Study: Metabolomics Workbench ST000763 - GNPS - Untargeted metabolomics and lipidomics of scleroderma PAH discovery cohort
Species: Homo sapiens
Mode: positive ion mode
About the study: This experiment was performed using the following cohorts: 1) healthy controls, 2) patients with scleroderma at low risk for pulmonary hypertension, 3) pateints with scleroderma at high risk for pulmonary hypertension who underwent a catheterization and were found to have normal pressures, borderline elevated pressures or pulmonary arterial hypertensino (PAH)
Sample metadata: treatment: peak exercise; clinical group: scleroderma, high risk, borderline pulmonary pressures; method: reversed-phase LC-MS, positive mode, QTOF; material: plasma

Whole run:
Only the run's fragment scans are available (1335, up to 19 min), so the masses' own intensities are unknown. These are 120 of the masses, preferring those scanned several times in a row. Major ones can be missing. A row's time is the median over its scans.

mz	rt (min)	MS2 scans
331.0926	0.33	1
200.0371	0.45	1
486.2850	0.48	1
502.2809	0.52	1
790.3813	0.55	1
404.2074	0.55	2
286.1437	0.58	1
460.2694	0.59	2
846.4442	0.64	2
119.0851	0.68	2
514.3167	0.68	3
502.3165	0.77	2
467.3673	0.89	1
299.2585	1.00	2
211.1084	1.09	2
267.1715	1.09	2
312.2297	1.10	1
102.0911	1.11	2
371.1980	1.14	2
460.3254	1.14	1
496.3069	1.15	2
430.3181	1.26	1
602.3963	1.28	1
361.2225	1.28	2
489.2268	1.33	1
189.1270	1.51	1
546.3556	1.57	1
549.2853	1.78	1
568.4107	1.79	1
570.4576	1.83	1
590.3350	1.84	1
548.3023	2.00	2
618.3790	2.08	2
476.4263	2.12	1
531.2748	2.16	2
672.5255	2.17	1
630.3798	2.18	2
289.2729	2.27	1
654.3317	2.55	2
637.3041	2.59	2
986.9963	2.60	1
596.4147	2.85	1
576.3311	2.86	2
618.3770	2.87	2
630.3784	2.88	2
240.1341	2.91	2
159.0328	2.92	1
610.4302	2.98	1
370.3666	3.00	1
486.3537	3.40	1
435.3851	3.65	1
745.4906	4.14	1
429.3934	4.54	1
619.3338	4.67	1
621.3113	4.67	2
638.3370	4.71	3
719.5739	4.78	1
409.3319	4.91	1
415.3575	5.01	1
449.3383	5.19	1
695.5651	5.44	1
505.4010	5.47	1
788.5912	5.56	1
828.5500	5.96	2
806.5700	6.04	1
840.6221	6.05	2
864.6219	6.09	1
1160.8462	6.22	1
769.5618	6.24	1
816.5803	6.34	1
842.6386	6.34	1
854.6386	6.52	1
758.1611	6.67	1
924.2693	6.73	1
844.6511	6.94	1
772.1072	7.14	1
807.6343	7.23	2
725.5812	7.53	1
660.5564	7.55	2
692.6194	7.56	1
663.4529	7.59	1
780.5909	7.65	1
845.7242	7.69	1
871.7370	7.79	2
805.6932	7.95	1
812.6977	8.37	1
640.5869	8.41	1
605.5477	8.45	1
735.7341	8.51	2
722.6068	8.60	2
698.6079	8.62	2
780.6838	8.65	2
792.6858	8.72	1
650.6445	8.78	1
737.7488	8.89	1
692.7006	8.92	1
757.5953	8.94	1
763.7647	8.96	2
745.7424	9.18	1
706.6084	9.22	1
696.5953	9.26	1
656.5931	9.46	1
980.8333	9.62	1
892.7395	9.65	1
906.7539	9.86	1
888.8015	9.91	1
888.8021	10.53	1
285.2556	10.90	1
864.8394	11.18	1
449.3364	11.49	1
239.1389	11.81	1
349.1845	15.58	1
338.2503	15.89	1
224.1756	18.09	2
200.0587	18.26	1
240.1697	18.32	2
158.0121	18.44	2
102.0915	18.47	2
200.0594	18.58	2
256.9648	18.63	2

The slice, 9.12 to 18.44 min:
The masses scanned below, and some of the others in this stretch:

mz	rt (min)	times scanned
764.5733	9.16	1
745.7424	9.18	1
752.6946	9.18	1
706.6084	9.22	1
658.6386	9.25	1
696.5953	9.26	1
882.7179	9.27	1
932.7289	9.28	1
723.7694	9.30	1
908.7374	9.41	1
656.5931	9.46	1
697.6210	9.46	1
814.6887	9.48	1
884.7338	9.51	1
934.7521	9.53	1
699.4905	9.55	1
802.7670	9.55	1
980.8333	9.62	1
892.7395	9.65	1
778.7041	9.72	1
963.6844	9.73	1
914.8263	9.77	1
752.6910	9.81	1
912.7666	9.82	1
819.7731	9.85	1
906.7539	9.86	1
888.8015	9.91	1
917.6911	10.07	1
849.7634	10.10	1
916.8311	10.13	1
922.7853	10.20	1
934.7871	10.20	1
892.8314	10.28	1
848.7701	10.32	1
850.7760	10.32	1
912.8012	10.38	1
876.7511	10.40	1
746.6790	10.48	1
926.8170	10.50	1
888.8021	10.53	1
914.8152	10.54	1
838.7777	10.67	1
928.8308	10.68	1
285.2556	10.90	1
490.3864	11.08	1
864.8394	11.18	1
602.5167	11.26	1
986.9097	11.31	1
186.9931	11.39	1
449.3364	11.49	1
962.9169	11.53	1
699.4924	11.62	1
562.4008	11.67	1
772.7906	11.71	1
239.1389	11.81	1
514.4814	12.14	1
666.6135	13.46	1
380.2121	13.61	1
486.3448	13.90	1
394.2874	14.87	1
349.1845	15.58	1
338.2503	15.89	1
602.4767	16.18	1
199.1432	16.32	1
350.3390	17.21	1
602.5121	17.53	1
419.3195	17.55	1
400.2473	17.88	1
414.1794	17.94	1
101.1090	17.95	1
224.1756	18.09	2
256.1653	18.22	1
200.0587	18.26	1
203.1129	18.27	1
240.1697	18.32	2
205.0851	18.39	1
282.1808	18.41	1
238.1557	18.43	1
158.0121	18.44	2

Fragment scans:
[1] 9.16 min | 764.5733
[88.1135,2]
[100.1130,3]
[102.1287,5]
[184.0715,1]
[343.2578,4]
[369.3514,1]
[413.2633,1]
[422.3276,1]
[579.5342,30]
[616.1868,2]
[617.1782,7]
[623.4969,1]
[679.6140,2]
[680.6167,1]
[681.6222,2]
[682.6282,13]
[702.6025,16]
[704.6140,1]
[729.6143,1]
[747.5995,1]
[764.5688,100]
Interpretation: By mass alone: 102.1287 C6H16N+, 100.1130 C6H14N+.

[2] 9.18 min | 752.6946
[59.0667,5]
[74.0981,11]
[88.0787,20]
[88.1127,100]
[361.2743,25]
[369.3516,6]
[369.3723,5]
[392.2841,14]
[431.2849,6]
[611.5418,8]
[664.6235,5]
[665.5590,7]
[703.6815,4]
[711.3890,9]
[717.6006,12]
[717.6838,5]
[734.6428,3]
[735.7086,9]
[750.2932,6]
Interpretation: Tentative formulas, best first: C50H90NO3+ 0.13. By mass alone: 88.1127 C5H14N+.

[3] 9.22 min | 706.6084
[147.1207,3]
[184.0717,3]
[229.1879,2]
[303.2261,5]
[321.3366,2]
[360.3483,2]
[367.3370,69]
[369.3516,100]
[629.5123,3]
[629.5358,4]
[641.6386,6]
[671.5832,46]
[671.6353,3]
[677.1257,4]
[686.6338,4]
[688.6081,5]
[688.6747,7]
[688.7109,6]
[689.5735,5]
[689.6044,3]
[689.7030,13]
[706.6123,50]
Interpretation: Likely the lipid CE 20:4;O (C47H76O3, [M+NH4]+). A better scan would help confirm this. Estimated probability 0.72.

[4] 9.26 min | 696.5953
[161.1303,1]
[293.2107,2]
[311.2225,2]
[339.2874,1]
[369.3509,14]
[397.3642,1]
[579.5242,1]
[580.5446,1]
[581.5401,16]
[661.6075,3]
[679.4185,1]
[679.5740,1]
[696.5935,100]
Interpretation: Best ion formula, uncertain: C45H78NO4+. Estimated probability 0.83.

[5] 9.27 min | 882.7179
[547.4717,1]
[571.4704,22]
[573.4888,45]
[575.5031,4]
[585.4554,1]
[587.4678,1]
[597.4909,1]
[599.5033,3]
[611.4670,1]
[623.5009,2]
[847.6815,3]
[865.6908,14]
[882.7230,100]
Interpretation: Ion C55H96NO7+, likely [M+NH4]+ of C55H92O7; structure open. Estimated probability 0.74.

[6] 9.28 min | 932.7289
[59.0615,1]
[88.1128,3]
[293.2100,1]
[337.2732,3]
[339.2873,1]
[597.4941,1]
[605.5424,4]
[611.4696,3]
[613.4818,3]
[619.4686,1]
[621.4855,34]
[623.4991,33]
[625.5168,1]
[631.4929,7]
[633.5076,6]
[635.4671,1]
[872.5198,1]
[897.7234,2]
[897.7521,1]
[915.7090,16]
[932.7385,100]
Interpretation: Best ion formula, uncertain: C59H98NO7+. Estimated probability 0.59.

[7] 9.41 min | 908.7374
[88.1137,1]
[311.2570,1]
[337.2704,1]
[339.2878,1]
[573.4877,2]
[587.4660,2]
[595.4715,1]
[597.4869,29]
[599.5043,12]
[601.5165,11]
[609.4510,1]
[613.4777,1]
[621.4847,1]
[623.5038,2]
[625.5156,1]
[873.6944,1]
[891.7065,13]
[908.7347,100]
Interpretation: Ion C57H98NO7+, likely [M+NH4]+ of C57H94O7; structure open. Estimated probability 0.98. Class: Glycerolipids.

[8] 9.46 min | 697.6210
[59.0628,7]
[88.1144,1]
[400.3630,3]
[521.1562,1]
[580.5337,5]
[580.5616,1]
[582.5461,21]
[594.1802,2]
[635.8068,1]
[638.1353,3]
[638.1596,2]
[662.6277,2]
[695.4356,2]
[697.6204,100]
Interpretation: Likely inorganic or metal-containing ion. Estimated probability 0.80.

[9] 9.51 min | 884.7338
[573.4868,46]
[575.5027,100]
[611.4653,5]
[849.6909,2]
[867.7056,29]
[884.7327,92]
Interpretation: Best ion formula, uncertain: C55H98NO7+.

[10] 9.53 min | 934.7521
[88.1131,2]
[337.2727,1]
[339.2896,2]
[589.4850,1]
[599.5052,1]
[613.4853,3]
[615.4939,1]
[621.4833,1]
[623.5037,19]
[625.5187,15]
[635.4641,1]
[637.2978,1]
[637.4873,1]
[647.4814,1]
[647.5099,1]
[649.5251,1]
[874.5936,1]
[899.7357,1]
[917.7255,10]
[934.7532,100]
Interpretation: Ion C59H100NO7+, likely [M+NH4]+ of C59H96O7; structure open. Estimated probability 0.89.

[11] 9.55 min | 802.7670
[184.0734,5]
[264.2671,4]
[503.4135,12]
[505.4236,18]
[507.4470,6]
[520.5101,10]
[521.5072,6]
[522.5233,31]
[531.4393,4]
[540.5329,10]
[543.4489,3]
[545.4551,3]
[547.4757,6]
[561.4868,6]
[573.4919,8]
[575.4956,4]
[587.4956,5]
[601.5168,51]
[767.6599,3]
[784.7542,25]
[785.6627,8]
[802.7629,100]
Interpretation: Ion C52H100NO4+, likely [M+H]+ of C52H99NO4; structure open. A better scan would help confirm this. Estimated probability 0.80.
Possible structures for C52H99NO4 [M+H]+ (probability): CCCCCCCCC=CCCCCCCCC(=O)OCC(NC(=O)CCCCCCCCCCCCCCC)C(O)C=CCCCCCCCCCCCCC 0.37 | CCCCCCCCC=CCCCCCCCC(=O)NC(COC(=O)CCCCCCCCCCCCCCC)C(O)C=CCCCCCCCCCCCCC 0.12 | something else 0.51

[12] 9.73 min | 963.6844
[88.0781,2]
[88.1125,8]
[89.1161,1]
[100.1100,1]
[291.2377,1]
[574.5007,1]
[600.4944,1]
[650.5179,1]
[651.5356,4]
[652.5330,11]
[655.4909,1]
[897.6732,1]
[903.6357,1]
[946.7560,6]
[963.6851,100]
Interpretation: Composition C61H96KO6+; not identified further. Another ion of the same compound would help confirm this.

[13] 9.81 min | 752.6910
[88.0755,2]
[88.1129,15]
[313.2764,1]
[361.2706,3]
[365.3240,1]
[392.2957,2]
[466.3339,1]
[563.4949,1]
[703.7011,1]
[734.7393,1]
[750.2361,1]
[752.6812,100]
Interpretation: By mass alone: 88.1129 C5H14N+, 88.0755 C4H10NO+.

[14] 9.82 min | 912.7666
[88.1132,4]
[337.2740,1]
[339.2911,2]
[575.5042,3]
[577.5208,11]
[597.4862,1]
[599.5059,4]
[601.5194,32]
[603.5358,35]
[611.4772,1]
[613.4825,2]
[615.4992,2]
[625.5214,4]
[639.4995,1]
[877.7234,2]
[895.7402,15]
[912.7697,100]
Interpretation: Best ion formula, uncertain: C57H102NO7+.

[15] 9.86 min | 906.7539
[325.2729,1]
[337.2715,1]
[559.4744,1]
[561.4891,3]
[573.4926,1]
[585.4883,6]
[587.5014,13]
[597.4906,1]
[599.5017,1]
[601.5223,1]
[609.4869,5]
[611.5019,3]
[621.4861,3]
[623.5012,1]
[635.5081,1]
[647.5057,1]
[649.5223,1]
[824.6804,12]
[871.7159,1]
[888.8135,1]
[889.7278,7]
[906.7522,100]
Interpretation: Composition C58H100NO6+; not identified further. Estimated probability 0.99.

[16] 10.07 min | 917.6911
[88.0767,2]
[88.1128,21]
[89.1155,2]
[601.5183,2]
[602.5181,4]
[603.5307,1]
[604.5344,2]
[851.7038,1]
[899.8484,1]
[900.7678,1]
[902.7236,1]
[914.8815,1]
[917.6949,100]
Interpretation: By mass alone: 88.1128 C5H14N+, 88.0767 C4H10NO+.

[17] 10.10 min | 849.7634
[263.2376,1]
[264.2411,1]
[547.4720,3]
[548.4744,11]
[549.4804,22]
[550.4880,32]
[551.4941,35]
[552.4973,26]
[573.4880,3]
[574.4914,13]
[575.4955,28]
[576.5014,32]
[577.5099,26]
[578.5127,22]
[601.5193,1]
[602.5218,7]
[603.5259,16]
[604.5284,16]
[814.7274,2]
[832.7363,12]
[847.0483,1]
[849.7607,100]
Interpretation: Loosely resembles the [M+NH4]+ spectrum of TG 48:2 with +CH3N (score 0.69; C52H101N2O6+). Neutral losses: NH3 to 832.7363.

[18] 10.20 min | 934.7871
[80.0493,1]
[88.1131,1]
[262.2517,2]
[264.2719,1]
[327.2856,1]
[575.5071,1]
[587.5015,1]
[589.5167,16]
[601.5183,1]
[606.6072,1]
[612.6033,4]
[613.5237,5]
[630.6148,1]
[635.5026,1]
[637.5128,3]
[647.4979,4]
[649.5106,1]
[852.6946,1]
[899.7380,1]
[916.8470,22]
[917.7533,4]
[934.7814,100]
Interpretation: Composition C60H104NO6+; not identified further.

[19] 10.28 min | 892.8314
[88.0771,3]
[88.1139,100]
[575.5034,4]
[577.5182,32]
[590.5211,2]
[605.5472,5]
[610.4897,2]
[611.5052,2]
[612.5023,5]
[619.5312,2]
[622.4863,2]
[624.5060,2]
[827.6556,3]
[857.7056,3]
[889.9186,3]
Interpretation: Composition C56H110NO6+; not identified further. A better scan would help confirm this.

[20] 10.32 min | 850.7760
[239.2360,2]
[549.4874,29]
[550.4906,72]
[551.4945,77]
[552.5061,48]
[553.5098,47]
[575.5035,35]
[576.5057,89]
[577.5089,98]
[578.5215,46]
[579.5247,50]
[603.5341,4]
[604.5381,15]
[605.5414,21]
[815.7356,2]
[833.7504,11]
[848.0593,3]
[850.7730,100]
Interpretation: Composition C53H102NO6+; not identified further. The selected precursor is its M+2 isotope peak.

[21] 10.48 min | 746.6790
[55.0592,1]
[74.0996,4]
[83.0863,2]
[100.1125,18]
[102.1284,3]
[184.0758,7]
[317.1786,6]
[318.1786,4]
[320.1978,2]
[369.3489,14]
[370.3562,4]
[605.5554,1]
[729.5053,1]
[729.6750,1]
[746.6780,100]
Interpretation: The ion is best explained as C51H88NO2+.

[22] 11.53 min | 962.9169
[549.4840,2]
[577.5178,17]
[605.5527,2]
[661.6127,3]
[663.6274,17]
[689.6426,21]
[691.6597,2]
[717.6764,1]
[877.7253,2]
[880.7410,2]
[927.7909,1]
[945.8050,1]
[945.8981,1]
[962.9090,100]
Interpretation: Best ion formula, uncertain: C61H120NO6+.

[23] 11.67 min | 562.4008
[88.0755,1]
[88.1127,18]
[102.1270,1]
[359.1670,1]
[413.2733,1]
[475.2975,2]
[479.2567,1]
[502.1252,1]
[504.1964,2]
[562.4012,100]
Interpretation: Tentative formulas, best first: C35H52N3O3+ 0.09. By mass alone: 102.1270 C6H16N+, 88.1127 C5H14N+.

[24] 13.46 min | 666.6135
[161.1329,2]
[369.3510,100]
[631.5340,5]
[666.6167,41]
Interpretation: Ion C45H80NO2+, likely [M+NH4]+ of C45H76O2; structure open. Estimated probability 0.99. Class: Steroids and steroid derivatives.

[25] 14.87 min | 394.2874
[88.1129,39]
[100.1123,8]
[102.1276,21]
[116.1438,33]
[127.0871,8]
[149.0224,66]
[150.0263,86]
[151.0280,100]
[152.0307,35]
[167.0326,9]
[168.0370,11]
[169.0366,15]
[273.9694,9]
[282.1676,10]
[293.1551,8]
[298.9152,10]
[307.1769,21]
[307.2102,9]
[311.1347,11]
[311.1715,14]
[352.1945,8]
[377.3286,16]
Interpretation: By mass alone: 127.0871 C6H11N2O+, 116.1438 C7H18N+, 102.1276 C6H16N+, 100.1123 C6H14N+, 88.1129 C5H14N+.

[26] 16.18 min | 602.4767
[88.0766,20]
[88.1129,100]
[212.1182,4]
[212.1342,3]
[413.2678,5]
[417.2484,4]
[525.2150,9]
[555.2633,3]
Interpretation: By mass alone: 88.1129 C5H14N+, 88.0766 C4H10NO+.

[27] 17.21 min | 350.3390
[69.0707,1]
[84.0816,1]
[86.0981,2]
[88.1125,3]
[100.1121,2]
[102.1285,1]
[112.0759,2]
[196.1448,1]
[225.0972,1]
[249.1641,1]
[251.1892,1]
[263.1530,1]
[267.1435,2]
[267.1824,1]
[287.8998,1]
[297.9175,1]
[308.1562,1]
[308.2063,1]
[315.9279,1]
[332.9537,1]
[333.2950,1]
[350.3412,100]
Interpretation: Best ion formula, uncertain: C23H44NO+.

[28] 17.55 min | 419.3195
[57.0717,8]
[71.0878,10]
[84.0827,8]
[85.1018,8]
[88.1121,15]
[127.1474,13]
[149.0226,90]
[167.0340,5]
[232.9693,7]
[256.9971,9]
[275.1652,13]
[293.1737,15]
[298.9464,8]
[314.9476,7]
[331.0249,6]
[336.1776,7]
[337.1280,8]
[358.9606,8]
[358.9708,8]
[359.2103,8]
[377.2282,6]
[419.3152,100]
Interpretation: By mass alone: 127.1474 C9H19+, 88.1121 C5H14N+, 85.1018 C6H13+.

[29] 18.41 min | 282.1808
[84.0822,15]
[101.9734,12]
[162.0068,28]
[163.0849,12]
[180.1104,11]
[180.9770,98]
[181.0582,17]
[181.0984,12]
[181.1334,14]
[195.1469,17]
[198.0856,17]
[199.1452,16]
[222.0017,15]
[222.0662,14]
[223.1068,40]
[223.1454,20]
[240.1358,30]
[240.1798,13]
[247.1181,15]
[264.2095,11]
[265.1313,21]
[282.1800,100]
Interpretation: Neutral losses: C3H9N to 223.1068.

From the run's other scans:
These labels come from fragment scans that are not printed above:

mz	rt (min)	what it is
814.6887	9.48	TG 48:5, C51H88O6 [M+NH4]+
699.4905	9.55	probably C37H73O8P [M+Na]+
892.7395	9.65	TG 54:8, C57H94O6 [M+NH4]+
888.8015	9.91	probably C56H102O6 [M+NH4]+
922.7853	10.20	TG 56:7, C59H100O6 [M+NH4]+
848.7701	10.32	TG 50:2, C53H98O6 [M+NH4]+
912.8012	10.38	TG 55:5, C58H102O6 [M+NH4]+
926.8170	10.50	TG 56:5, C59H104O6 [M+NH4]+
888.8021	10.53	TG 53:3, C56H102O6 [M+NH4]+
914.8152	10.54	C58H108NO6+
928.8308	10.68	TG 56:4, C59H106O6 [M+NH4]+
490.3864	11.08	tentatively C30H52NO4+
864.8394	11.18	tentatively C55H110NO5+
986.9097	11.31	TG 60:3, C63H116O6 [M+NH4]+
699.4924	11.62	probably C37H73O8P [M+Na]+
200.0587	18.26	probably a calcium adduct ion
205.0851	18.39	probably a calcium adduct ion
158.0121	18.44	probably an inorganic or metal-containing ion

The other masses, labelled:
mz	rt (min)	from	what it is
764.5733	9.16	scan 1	no label
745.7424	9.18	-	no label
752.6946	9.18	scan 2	no label
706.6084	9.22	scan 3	likely CE 20:4;O, C47H76O3 [M+NH4]+
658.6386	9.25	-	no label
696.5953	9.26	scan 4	tentatively C45H78NO4+
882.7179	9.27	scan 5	probably C55H92O7 [M+NH4]+
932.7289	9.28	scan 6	tentatively C59H98NO7+
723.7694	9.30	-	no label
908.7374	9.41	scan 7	probably C57H94O7 [M+NH4]+
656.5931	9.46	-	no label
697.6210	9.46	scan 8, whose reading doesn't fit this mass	no label
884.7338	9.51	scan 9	tentatively C55H98NO7+
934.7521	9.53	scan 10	probably C59H96O7 [M+NH4]+
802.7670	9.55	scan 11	probably C52H99NO4 [M+H]+
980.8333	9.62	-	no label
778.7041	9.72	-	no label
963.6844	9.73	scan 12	probably C61H96KO6+
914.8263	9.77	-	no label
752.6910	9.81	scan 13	no label
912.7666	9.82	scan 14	tentatively C57H102NO7+
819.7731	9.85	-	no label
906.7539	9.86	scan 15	C58H100NO6+
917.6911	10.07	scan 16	no label
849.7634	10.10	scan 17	no label
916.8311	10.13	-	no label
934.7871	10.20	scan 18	probably C60H104NO6+
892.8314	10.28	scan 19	probably C56H110NO6+
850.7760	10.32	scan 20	perhaps an isotope peak of C53H102NO6+
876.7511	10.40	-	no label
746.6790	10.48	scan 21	C51H88NO2+
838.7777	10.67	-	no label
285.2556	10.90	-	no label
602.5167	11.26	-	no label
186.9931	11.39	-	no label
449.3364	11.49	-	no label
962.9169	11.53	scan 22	tentatively C61H120NO6+
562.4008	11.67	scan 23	no label
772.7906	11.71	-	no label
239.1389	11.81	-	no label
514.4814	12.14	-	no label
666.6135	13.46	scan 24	probably C45H76O2 [M+NH4]+
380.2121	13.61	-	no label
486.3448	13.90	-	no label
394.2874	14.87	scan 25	no label
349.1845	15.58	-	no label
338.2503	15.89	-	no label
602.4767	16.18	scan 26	no label
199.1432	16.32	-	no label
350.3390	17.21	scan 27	tentatively C23H44NO+
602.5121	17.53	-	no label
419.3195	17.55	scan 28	no label
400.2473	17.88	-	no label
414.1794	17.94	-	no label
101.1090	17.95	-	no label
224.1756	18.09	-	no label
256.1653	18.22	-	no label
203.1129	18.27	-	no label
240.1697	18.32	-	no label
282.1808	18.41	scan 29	no label
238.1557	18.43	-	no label